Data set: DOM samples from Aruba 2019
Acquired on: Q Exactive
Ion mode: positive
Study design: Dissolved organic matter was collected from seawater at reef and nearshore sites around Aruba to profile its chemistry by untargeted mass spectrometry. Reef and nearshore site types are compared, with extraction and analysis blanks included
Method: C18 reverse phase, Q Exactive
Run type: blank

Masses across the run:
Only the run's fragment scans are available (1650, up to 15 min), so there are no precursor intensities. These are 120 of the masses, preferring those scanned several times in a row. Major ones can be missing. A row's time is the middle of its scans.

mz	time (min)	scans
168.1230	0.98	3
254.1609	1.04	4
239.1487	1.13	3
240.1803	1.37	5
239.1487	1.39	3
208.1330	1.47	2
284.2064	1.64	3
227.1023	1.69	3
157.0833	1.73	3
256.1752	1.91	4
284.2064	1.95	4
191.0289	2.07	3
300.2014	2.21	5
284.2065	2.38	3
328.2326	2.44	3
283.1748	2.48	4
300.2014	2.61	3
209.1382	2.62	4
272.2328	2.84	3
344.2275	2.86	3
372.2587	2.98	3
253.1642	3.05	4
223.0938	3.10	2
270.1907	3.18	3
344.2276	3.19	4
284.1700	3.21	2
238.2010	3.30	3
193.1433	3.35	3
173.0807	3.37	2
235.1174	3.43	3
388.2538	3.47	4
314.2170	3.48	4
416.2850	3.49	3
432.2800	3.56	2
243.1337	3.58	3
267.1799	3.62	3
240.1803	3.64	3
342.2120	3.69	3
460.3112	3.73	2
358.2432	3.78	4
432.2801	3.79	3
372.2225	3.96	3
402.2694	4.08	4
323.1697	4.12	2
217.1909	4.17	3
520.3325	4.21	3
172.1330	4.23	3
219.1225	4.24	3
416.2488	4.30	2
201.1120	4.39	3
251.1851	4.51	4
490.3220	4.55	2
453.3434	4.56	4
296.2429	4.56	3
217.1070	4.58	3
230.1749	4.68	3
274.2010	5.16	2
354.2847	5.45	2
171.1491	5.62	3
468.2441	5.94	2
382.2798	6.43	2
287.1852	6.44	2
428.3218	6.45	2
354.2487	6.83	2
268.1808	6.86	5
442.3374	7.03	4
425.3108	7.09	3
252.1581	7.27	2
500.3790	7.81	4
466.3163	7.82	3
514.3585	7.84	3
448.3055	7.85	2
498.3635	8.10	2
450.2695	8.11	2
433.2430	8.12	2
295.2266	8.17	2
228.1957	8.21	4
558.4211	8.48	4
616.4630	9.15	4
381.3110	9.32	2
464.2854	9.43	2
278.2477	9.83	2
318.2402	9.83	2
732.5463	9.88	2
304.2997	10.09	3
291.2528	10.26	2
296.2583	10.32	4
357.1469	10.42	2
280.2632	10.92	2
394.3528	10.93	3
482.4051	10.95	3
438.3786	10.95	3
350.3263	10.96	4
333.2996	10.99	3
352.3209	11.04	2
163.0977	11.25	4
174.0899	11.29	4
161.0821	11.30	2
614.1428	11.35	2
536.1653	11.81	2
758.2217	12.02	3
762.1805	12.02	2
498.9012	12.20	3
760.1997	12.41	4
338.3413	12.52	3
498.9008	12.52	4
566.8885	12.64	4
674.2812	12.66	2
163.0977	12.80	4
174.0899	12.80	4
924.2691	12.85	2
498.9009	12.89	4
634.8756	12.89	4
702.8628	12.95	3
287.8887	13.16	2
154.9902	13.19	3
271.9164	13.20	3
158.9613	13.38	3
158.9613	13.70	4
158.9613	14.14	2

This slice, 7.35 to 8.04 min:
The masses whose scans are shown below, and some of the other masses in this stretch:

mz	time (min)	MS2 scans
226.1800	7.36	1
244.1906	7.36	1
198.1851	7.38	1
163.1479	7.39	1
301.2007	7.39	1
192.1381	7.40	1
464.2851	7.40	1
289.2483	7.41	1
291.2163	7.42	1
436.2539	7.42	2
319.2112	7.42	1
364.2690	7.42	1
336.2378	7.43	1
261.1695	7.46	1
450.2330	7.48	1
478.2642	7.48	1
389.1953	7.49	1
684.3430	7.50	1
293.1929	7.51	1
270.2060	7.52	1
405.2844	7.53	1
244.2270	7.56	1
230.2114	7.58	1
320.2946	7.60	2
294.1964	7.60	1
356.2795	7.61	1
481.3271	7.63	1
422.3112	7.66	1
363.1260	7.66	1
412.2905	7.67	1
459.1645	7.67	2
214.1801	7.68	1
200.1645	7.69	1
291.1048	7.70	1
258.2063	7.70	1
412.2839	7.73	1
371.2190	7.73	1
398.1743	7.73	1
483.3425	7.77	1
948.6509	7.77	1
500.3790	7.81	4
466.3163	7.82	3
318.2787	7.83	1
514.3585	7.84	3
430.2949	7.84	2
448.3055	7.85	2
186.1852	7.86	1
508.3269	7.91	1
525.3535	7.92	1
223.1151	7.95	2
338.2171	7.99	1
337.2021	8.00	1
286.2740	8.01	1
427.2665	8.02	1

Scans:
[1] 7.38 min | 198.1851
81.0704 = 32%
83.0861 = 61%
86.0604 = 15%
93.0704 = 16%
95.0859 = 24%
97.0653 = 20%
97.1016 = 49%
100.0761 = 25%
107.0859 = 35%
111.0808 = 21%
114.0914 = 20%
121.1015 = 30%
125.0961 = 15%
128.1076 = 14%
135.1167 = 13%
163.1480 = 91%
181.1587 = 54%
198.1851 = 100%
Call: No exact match. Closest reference: 3-hydroxylauric acid, CCCCCCCCCC(O)CC(=O)O ([M+H-H2O]+ 199.1693), shifted by -0.9840 (+HN -O). That gives C12H24NO+. Reads as O replaced by NH (such as acid to amide).
Assigned peaks:
81.0704 C6H9+
83.0861 C6H11+
86.0604 C4H8NO+
93.0704 C7H9+
95.0859 C7H11+
97.0653 C6H9O+
97.1016 C7H13+
100.0761 C5H10NO+ loss of C7H14
107.0859 C8H11+
111.0808 C7H11O+ loss of C5H13N
114.0914 C6H12NO+ loss of C6H12
121.1015 C9H13+
125.0961 C8H13O+ loss of C4H11N
128.1076 C7H14NO+ loss of C5H10
135.1167 C10H15+
163.1480 C12H19+ loss of H2O + NH3
181.1587 C12H21O+ loss of NH3
198.1851 C12H24NO+ precursor

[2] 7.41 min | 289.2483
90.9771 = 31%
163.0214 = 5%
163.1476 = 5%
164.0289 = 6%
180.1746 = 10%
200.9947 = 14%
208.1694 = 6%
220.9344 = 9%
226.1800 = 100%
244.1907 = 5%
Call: Ion formula probably C15H33N2O3+.
Assigned peaks:
163.1476 C12H19+
180.1746 C12H22N+
208.1694 C13H22NO+
226.1800 C13H24NO2+
244.1907 C13H26NO3+ loss of C2H7N

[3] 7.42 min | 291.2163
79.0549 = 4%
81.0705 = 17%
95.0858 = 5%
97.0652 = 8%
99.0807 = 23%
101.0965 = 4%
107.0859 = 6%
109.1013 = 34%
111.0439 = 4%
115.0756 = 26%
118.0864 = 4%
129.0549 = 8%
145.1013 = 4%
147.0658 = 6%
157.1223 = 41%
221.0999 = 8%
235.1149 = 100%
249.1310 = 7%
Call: Fragments with one fitting formula: 157.1223 C9H17O2+, 147.0658 C6H11O4+, 115.0756 C6H11O2+, 107.0859 C8H11+, 99.0807 C6H11O+.

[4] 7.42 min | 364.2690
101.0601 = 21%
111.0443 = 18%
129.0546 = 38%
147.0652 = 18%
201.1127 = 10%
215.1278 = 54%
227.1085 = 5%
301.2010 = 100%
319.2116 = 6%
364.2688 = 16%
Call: Likely formula C18H34O6 ([M+NH4]+, ion C18H38NO6+).
Assigned peaks:
101.0601 C5H9O2+
111.0443 C6H7O2+
129.0546 C6H9O3+
147.0652 C6H11O4+
301.2010 C16H29O5+
319.2116 C16H31O6+ loss of C2H7N
364.2688 C18H38NO6+ precursor

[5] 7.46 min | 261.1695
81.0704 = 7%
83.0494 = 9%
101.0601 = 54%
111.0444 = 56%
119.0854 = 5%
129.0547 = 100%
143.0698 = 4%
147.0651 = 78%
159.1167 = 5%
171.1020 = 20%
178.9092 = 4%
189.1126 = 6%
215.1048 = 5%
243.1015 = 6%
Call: Likely formula C13H24O5 ([M+H]+, ion C13H25O5+).
Assigned peaks:
81.0704 C6H9+
83.0494 C5H7O+
101.0601 C5H9O2+
111.0444 C6H7O2+
119.0854 C9H11+
129.0547 C6H9O3+
143.0698 C7H11O3+
147.0651 C6H11O4+
159.1167 C12H15+
171.1020 C9H15O3+ loss of C4H10O2
189.1126 C9H17O4+ loss of C4H8O

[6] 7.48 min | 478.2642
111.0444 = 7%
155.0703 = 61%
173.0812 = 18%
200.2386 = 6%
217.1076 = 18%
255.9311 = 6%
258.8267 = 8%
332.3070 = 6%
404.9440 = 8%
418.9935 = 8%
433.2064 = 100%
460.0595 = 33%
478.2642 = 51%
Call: Neutral losses: C2H7N to 433.2064. Fragments with one fitting formula: 173.0812 C8H13O4+, 155.0703 C8H11O3+, 111.0444 C6H7O2+.

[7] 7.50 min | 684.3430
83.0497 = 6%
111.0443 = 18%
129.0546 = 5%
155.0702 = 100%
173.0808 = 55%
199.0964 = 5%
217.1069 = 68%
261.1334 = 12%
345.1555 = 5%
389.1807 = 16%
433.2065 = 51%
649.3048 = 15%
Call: Likely formula C30H50O16 ([M+NH4]+, ion C30H54NO16+). Class: Carboxylic acids and derivatives.
Assigned peaks:
83.0497 C5H7O+
111.0443 C6H7O2+
129.0546 C6H9O3+
155.0702 C8H11O3+
173.0808 C8H13O4+
199.0964 C10H15O4+
217.1069 C10H17O5+
261.1334 C12H21O6+
345.1555 C16H25O8+
389.1807 C18H29O9+
433.2065 C20H33O10+

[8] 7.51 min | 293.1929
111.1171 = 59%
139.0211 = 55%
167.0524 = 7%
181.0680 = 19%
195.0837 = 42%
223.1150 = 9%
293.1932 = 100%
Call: The ion is C18H29OS+.
Assigned peaks:
111.1171 C8H15+
139.0211 C7H7OS+
167.0524 C9H11OS+
181.0680 C10H13OS+
195.0837 C11H15OS+ loss of C7H14
223.1150 C13H19OS+ loss of C5H10
293.1932 C18H29OS+ precursor

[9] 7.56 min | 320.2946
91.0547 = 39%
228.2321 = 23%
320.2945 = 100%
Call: The ion is C21H38NO+. Class: Benzene and substituted derivatives.
Ranked candidates for C21H38NO [M]+:
benzyl-(2-hydroxydodecyl)-dimethylazanium, CCCCCCCCCCC(O)C[N+](C)(C)Cc1ccccc1 (0.18)
benzyl-(12-hydroxydodecyl)-dimethylazanium, C[N+](C)(CCCCCCCCCCCCO)Cc1ccccc1 (0.12)
benzyl-(11-hydroxydodecyl)-dimethylazanium, CC(O)CCCCCCCCCC[N+](C)(C)Cc1ccccc1 (0.05)
not listed (0.65)
Assigned peaks:
91.0547 C7H7+
228.2321 C14H30NO+ loss of C7H8
320.2945 C21H38NO+ precursor

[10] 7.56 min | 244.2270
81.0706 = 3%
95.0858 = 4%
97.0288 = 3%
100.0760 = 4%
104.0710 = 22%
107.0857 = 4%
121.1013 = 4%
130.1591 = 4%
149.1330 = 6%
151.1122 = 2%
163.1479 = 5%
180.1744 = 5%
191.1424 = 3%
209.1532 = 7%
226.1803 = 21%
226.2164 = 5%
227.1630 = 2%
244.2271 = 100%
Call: The ion is C14H30NO2+.
Assigned peaks:
81.0706 C6H9+
95.0858 C7H11+
100.0760 C5H10NO+
104.0710 C4H10NO2+
107.0857 C8H11+
121.1013 C9H13+
130.1591 C8H20N+
149.1330 C11H17+
163.1479 C12H19+
180.1744 C12H22N+
226.2164 C14H28NO+ loss of H2O
244.2271 C14H30NO2+ precursor

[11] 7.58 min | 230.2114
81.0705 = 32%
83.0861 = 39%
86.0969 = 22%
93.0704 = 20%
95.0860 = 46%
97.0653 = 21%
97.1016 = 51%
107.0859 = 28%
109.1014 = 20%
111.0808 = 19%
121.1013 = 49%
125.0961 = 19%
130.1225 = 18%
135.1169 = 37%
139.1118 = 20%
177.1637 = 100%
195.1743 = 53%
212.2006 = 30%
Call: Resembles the [M+H]+ spectrum of delta-Tridecalactone (CCCCCCCCC1CCCC(=O)O1, m/z 213.1849); the precursor differs by +H3N. That gives C13H28NO2+. Likely change: ammonia added, most simply the ammonium adduct of the same compound. The scaffold is a hypothesis.
Assigned peaks:
81.0705 C6H9+
83.0861 C6H11+
93.0704 C7H9+
95.0860 C7H11+
97.1016 C7H13+
107.0859 C8H11+
109.1014 C8H13+
121.1013 C9H13+
125.0961 C8H13O+
130.1225 C7H16NO+
135.1169 C10H15+
177.1637 C13H21+ loss of 2 H2O + NH3
195.1743 C13H23O+ loss of H2O + NH3
212.2006 C13H26NO+ loss of H2O

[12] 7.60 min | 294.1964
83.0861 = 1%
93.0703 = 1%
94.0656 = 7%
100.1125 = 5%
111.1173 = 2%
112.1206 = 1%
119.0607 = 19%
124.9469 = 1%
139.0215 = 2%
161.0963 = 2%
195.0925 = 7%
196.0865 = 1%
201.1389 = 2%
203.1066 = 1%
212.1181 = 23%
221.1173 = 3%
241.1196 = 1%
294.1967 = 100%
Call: Likely formula C19H23N3 ([M+H]+, ion C19H24N3+). Class: Benzene and substituted derivatives.
Ranked candidates for C19H23N3 [M+H]+:
2-cyclohexyl-1,3-diphenylguanidine, c1ccc(NC(=NC2CCCCC2)Nc2ccccc2)cc1 (0.30)
not listed (0.70)
Assigned peaks:
83.0861 C6H11+
93.0703 C7H9+
94.0656 C6H8N+
100.1125 C6H14N+
111.1173 C8H15+
119.0607 C7H7N2+
195.0925 C13H11N2+ loss of C6H13N
196.0865 C12H10N3+ loss of C7H14
201.1389 C13H17N2+ loss of C6H7N
212.1181 C13H14N3+ loss of C6H10
294.1967 C19H24N3+ precursor

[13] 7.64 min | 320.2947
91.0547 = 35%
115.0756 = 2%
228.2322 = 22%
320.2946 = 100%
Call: Likely formula C21H38NO ([M]+, ion C21H38NO+). Class: Benzene and substituted derivatives.
Ranked candidates for C21H38NO [M]+:
benzyl-(12-hydroxydodecyl)-dimethylazanium, C[N+](C)(CCCCCCCCCCCCO)Cc1ccccc1 (0.48)
benzyl-(2-hydroxydodecyl)-dimethylazanium, CCCCCCCCCCC(O)C[N+](C)(C)Cc1ccccc1 (0.12)
benzyl-(11-hydroxydodecyl)-dimethylazanium, CC(O)CCCCCCCCCC[N+](C)(C)Cc1ccccc1 (0.10)
not listed (0.30)
Assigned peaks:
91.0547 C7H7+
228.2322 C14H30NO+ loss of C7H8
320.2946 C21H38NO+ precursor

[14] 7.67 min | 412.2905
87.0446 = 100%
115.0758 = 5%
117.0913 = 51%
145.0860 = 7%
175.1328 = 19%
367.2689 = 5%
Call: Likely formula C19H38O8 ([M+NH4]+, ion C19H42NO8+).
Ranked candidates for C19H38O8 [M+NH4]+:
CC(O)COC(C)COC(C)COC(C)COC(C)COC(C)COC=O (in silico) (0.14)
CC(COC(C)COC(C)COC(C)COC(C)COC(C)CO)OC=O (in silico) (0.06)
not listed (0.80)
Assigned peaks:
87.0446 C4H7O2+
115.0758 C6H11O2+
117.0913 C6H13O2+
145.0860 C7H13O3+
175.1328 C9H19O3+
367.2689 C18H39O7+ loss of CH3NO

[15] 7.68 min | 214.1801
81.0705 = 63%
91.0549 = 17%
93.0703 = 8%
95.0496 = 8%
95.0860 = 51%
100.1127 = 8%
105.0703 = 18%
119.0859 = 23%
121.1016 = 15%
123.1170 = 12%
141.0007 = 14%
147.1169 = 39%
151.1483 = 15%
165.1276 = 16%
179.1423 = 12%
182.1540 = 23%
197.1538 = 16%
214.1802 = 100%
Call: Likely formula C12H23NO2 ([M+H]+, ion C12H24NO2+).
Assigned peaks:
81.0705 C6H9+
91.0549 C7H7+
93.0703 C7H9+
95.0496 C6H7O+
95.0860 C7H11+
100.1127 C6H14N+
105.0703 C8H9+
119.0859 C9H11+
121.1016 C9H13+
123.1170 C9H15+ loss of C3H9NO2
147.1169 C11H15+
151.1483 C11H19+ loss of CH5NO2
165.1276 C11H17O+
182.1540 C11H20NO+ loss of CH4O
197.1538 C12H21O2+ loss of NH3
214.1802 C12H24NO2+ precursor

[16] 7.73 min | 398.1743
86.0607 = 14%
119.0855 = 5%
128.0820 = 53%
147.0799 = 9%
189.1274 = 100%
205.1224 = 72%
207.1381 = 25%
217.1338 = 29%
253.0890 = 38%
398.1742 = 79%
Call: Likely formula C18H27N3O5S ([M+H]+, ion C18H28N3O5S+).
Assigned peaks:
86.0607 C4H8NO+
119.0855 C9H11+
128.0820 C5H10N3O+
147.0799 C10H11O+
189.1274 C13H17O+
205.1224 C13H17O2+
207.1381 C13H19O2+
217.1338 C13H17N2O+
253.0890 C13H17O3S+
398.1742 C18H28N3O5S+ precursor

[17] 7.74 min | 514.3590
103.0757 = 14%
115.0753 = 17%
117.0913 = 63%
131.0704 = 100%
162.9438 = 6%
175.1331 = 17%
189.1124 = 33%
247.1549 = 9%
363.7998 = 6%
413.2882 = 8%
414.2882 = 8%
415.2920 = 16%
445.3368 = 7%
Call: Likely formula C24H48O10 ([M+NH4]+, ion C24H52NO10+). Class: Organooxygen compounds.
Ranked candidates for C24H48O10 [M+NH4]+:
CC(O)COC(C)COC(C)COC(C)COC(C)COC(C)COC(C)COC(C)C(=O)O (in silico) (0.13)
CC(O)COC(C)COC(C)COC(C)COC(C)COC(C)COC(C)COCCC(=O)O (0.10)
CC(O)COC(C)COC(C)COC(C)C(=O)OC(C)COC(C)COC(C)COC(C)CO (0.04)
not listed (0.73)
Assigned peaks:
103.0757 C5H11O2+
115.0753 C6H11O2+
117.0913 C6H13O2+
131.0704 C6H11O3+
175.1331 C9H19O3+
189.1124 C9H17O4+
247.1549 C12H23O5+

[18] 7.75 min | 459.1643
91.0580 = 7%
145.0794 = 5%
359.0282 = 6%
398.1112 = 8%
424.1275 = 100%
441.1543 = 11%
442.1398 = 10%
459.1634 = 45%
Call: Best formula C26H23FN4OS as [M+H]+; not identified further.
Assigned peaks:
91.0580 C4H11S+
145.0794 C6H13N2S+
424.1275 C26H19FN3S+ loss of H2O + NH3
441.1543 C26H22FN4S+ loss of H2O
442.1398 C26H21FN3OS+ loss of NH3
459.1634 C26H24FN4OS+ precursor

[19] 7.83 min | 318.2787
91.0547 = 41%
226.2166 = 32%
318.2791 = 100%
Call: Likely formula C21H36NO ([M]+, ion C21H36NO+). Class: Benzene and substituted derivatives.
Ranked candidates for C21H36NO [M]+:
CC(=O)CCCCCCCCCC[N+](C)(C)Cc1ccccc1 (in silico) (0.23)
not listed (0.77)
Assigned peaks:
91.0547 C7H7+
226.2166 C14H28NO+ loss of C7H8
318.2791 C21H36NO+ precursor

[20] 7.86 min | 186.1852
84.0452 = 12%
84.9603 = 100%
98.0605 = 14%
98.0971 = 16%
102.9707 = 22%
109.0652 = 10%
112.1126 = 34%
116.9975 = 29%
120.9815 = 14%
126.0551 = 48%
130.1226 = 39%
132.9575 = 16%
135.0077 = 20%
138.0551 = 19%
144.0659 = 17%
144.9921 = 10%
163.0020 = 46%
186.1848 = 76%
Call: The ion is C11H24NO+. This scan alone may not settle the call.

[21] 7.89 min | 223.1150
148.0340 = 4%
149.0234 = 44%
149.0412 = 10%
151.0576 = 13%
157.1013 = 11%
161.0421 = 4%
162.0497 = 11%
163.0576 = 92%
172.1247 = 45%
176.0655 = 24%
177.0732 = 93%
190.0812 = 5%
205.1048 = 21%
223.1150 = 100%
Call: Likely formula C13H18OS ([M+H]+, ion C13H19OS+). Class: Thiophenols.
Assigned peaks:
151.0576 C9H11S+ loss of C4H8O
157.1013 C12H13+
161.0421 C10H9S+
162.0497 C10H10S+•
163.0576 C10H11S+ loss of C3H8O
172.1247 C13H16+•
176.0655 C11H12S+•
177.0732 C11H13S+ loss of C2H6O
205.1048 C13H17S+ loss of H2O
223.1150 C13H19OS+ precursor

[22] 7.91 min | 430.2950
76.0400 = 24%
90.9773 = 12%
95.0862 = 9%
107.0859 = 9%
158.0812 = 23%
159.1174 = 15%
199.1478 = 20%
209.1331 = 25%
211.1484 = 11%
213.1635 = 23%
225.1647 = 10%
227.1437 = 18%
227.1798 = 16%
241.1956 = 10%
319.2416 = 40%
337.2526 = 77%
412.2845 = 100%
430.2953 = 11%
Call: The ion is C26H40NO4+. Class: Steroids and steroid derivatives.
Assigned peaks:
76.0400 C2H6NO2+
95.0862 C7H11+
107.0859 C8H11+
158.0812 C7H12NO3+
159.1174 C12H15+
199.1478 C15H19+
209.1331 C16H17+
211.1484 C16H19+
213.1635 C16H21+
225.1647 C17H21+
227.1437 C16H19O+
227.1798 C17H23+
241.1956 C18H25+
337.2526 C24H33O+ loss of C2H7NO3
412.2845 C26H38NO3+ loss of H2O
430.2953 C26H40NO4+ precursor

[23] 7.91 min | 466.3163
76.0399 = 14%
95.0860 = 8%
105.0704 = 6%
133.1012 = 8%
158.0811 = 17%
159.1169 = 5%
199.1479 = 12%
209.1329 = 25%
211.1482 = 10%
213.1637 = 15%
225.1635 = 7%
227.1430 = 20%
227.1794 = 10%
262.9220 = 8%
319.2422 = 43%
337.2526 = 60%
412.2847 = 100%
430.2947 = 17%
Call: Putatively glycocholic acid (C26H43NO6, [M+H]+): CC(CCC(=O)NCC(=O)O)C1CCC2C3C(O)CC4CC(O)CCC4(C)C3CC(O)C12C. Belongs to Lipids and lipid-like molecules / Steroids and steroid derivatives.
Assigned peaks:
76.0399 C2H6NO2+
95.0860 C7H11+
105.0704 C8H9+
133.1012 C10H13+
158.0811 C7H12NO3+
159.1169 C12H15+
199.1479 C15H19+
209.1329 C16H17+
211.1482 C16H19+
213.1637 C16H21+
225.1635 C17H21+
227.1430 C16H19O+
227.1794 C17H23+
319.2422 C24H31+
337.2526 C24H33O+
412.2847 C26H38NO3+ loss of 3 H2O
430.2947 C26H40NO4+ loss of 2 H2O

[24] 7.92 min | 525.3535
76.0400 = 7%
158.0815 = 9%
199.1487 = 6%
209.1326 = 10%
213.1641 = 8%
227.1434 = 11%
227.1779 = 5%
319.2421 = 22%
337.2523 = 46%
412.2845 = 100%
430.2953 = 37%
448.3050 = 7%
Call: Likely formula C28H45NO7 ([M+NH4]+, ion C28H49N2O7+). Class: Steroids and steroid derivatives.
Assigned peaks:
76.0400 C2H6NO2+
158.0815 C7H12NO3+
199.1487 C15H19+
209.1326 C16H17+
213.1641 C16H21+
227.1434 C16H19O+
412.2845 C26H38NO3+
430.2953 C26H40NO4+

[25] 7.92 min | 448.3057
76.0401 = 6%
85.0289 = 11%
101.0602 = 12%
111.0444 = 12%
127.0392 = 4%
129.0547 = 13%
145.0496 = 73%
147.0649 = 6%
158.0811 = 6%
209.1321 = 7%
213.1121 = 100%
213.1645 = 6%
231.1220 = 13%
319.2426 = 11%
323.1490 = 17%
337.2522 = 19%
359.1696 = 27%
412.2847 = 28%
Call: Elutes with scan 23, and the two masses fit one molecule, C26H43NO6, as [M+H]+ there and [M+H-H2O]+ here. So this ion is probably C26H42NO5+.
Assigned peaks:
76.0401 C2H6NO2+
85.0289 C4H5O2+
101.0602 C5H9O2+
111.0444 C6H7O2+
127.0392 C6H7O3+
129.0547 C6H9O3+
145.0496 C6H9O4+
147.0649 C6H11O4+
158.0811 C7H12NO3+
209.1321 C16H17+
213.1121 C11H17O4+
213.1645 C16H21+
319.2426 C24H31+
337.2522 C24H33O+
412.2847 C26H38NO3+ loss of 2 H2O

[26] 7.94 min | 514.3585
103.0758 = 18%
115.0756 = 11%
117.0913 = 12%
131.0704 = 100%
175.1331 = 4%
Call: Likely formula C24H48O10 ([M+NH4]+, ion C24H52NO10+). Class: Organooxygen compounds.
Ranked candidates for C24H48O10 [M+NH4]+:
CC(O)COC(C)COC(C)COC(C)COC(C)COC(C)COC(C)COC(C)C(=O)O (in silico) (0.13)
CC(O)COC(C)COC(C)COC(C)COC(C)COC(C)COC(C)COCCC(=O)O (0.10)
CC(O)COC(C)COC(C)COC(C)C(=O)OC(C)COC(C)COC(C)COC(C)CO (0.04)
not listed (0.73)
Assigned peaks:
103.0758 C5H11O2+
115.0756 C6H11O2+
117.0913 C6H13O2+
131.0704 C6H11O3+
175.1331 C9H19O3+

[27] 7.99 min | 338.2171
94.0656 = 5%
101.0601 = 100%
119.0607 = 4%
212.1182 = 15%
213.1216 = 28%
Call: Ranked ion formulas (unconfirmed): C15H32NO7+ 0.48. Fragments with one fitting formula: 101.0601 C5H9O2+.

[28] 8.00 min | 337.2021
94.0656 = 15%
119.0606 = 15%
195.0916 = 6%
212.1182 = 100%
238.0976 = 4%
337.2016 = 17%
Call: Likely formula C20H24N4O ([M+H]+, ion C20H25N4O+).
Ranked candidates for C20H24N4O [M+H]+:
O=C(NC(=Nc1ccccc1)Nc1ccccc1)NC1CCCCC1 (in silico) (0.19)
not listed (0.81)
Assigned peaks:
94.0656 C6H8N+
119.0606 C7H7N2+
195.0916 C13H11N2+
212.1182 C13H14N3+
238.0976 C14H12N3O+ loss of C6H13N
337.2016 C20H25N4O+ precursor

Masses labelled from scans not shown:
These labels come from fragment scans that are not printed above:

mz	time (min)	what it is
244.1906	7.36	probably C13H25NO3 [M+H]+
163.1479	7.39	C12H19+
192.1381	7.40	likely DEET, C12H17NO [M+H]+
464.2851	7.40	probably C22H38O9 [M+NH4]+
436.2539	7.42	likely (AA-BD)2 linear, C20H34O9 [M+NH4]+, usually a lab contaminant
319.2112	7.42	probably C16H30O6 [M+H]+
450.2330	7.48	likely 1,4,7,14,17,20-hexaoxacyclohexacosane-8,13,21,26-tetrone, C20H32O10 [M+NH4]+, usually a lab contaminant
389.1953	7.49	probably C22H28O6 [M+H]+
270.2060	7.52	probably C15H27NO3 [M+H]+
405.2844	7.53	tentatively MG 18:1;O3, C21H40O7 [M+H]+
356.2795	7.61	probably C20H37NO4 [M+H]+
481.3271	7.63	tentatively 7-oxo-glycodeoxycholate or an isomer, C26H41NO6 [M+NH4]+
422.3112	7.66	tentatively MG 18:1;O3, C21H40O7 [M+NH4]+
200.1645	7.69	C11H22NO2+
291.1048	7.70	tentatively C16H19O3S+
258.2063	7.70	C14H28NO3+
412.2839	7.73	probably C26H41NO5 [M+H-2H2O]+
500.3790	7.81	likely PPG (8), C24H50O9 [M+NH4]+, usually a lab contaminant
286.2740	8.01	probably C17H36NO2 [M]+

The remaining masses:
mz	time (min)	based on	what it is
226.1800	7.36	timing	probably [M+H-H2O]+ of the molecule that gives 244.1906 (C13H25NO3)
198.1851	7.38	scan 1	C12H24NO+
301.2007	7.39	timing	probably [M+H-H2O]+ of the molecule that gives 319.2112 (C16H30O6)
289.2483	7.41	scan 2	tentatively C15H33N2O3+
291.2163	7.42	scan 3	not assigned
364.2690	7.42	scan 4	probably C18H34O6 [M+NH4]+
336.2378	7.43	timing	probably [M+NH4]+ of the molecule that gives 319.2112 (C16H30O6)
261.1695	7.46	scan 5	probably C13H24O5 [M+H]+
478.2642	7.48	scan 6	not assigned
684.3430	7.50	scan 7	probably C30H50O16 [M+NH4]+
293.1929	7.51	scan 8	C18H29OS+
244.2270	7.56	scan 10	C14H30NO2+
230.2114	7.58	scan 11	C13H28NO2+
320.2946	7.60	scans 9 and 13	probably C21H38NO [M]+
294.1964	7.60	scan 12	probably C19H23N3 [M+H]+
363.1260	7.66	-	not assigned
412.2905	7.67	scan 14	probably C19H38O8 [M+NH4]+
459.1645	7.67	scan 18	probably C26H23FN4OS [M+H]+
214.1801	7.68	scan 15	probably C12H23NO2 [M+H]+
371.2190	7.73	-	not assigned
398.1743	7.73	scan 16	probably C18H27N3O5S [M+H]+
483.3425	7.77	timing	probably [M+NH4]+ of the molecule that gives 466.3163 (putatively glycocholic acid)
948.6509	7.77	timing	probably [2M+NH4]+ of the molecule that gives 466.3163 (putatively glycocholic acid)
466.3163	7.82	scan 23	putatively glycocholic acid, C26H43NO6 [M+H]+
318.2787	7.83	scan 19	probably C21H36NO [M]+
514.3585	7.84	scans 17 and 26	probably C24H48O10 [M+NH4]+
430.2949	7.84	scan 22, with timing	probably [M+H-2H2O]+ of the molecule that gives 466.3163 (putatively glycocholic acid)
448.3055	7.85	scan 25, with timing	probably [M+H-H2O]+ of the molecule that gives 466.3163 (putatively glycocholic acid)
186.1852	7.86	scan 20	probably C11H24NO+
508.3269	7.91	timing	probably [M+H]+ of the molecule that gives 525.3535 (C28H45NO7)
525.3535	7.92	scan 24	probably C28H45NO7 [M+NH4]+
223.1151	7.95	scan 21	probably C13H18OS [M+H]+
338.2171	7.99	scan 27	not assigned
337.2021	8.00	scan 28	probably C20H24N4O [M+H]+
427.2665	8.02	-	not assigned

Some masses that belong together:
- At 7.36 min, 2 masses probably come from one molecule, C13H25NO3: 244.1906 [M+H]+ and 226.1800 [M+H-H2O]+.
- At 7.42 min, 3 masses probably come from one molecule, C16H30O6: 319.2112 [M+H]+, 336.2378 [M+NH4]+ and 301.2007 [M+H-H2O]+.
- At 7.82 min, 5 masses probably come from one molecule, putatively glycocholic acid (C26H43NO6): 466.3163 [M+H]+, 483.3425 [M+NH4]+, 448.3055 [M+H-H2O]+, 430.2949 [M+H-2H2O]+ and 948.6509 [2M+NH4]+.
- At 7.92 min, 2 masses probably come from one molecule, C28H45NO7: 525.3535 [M+NH4]+ and 508.3269 [M+H]+.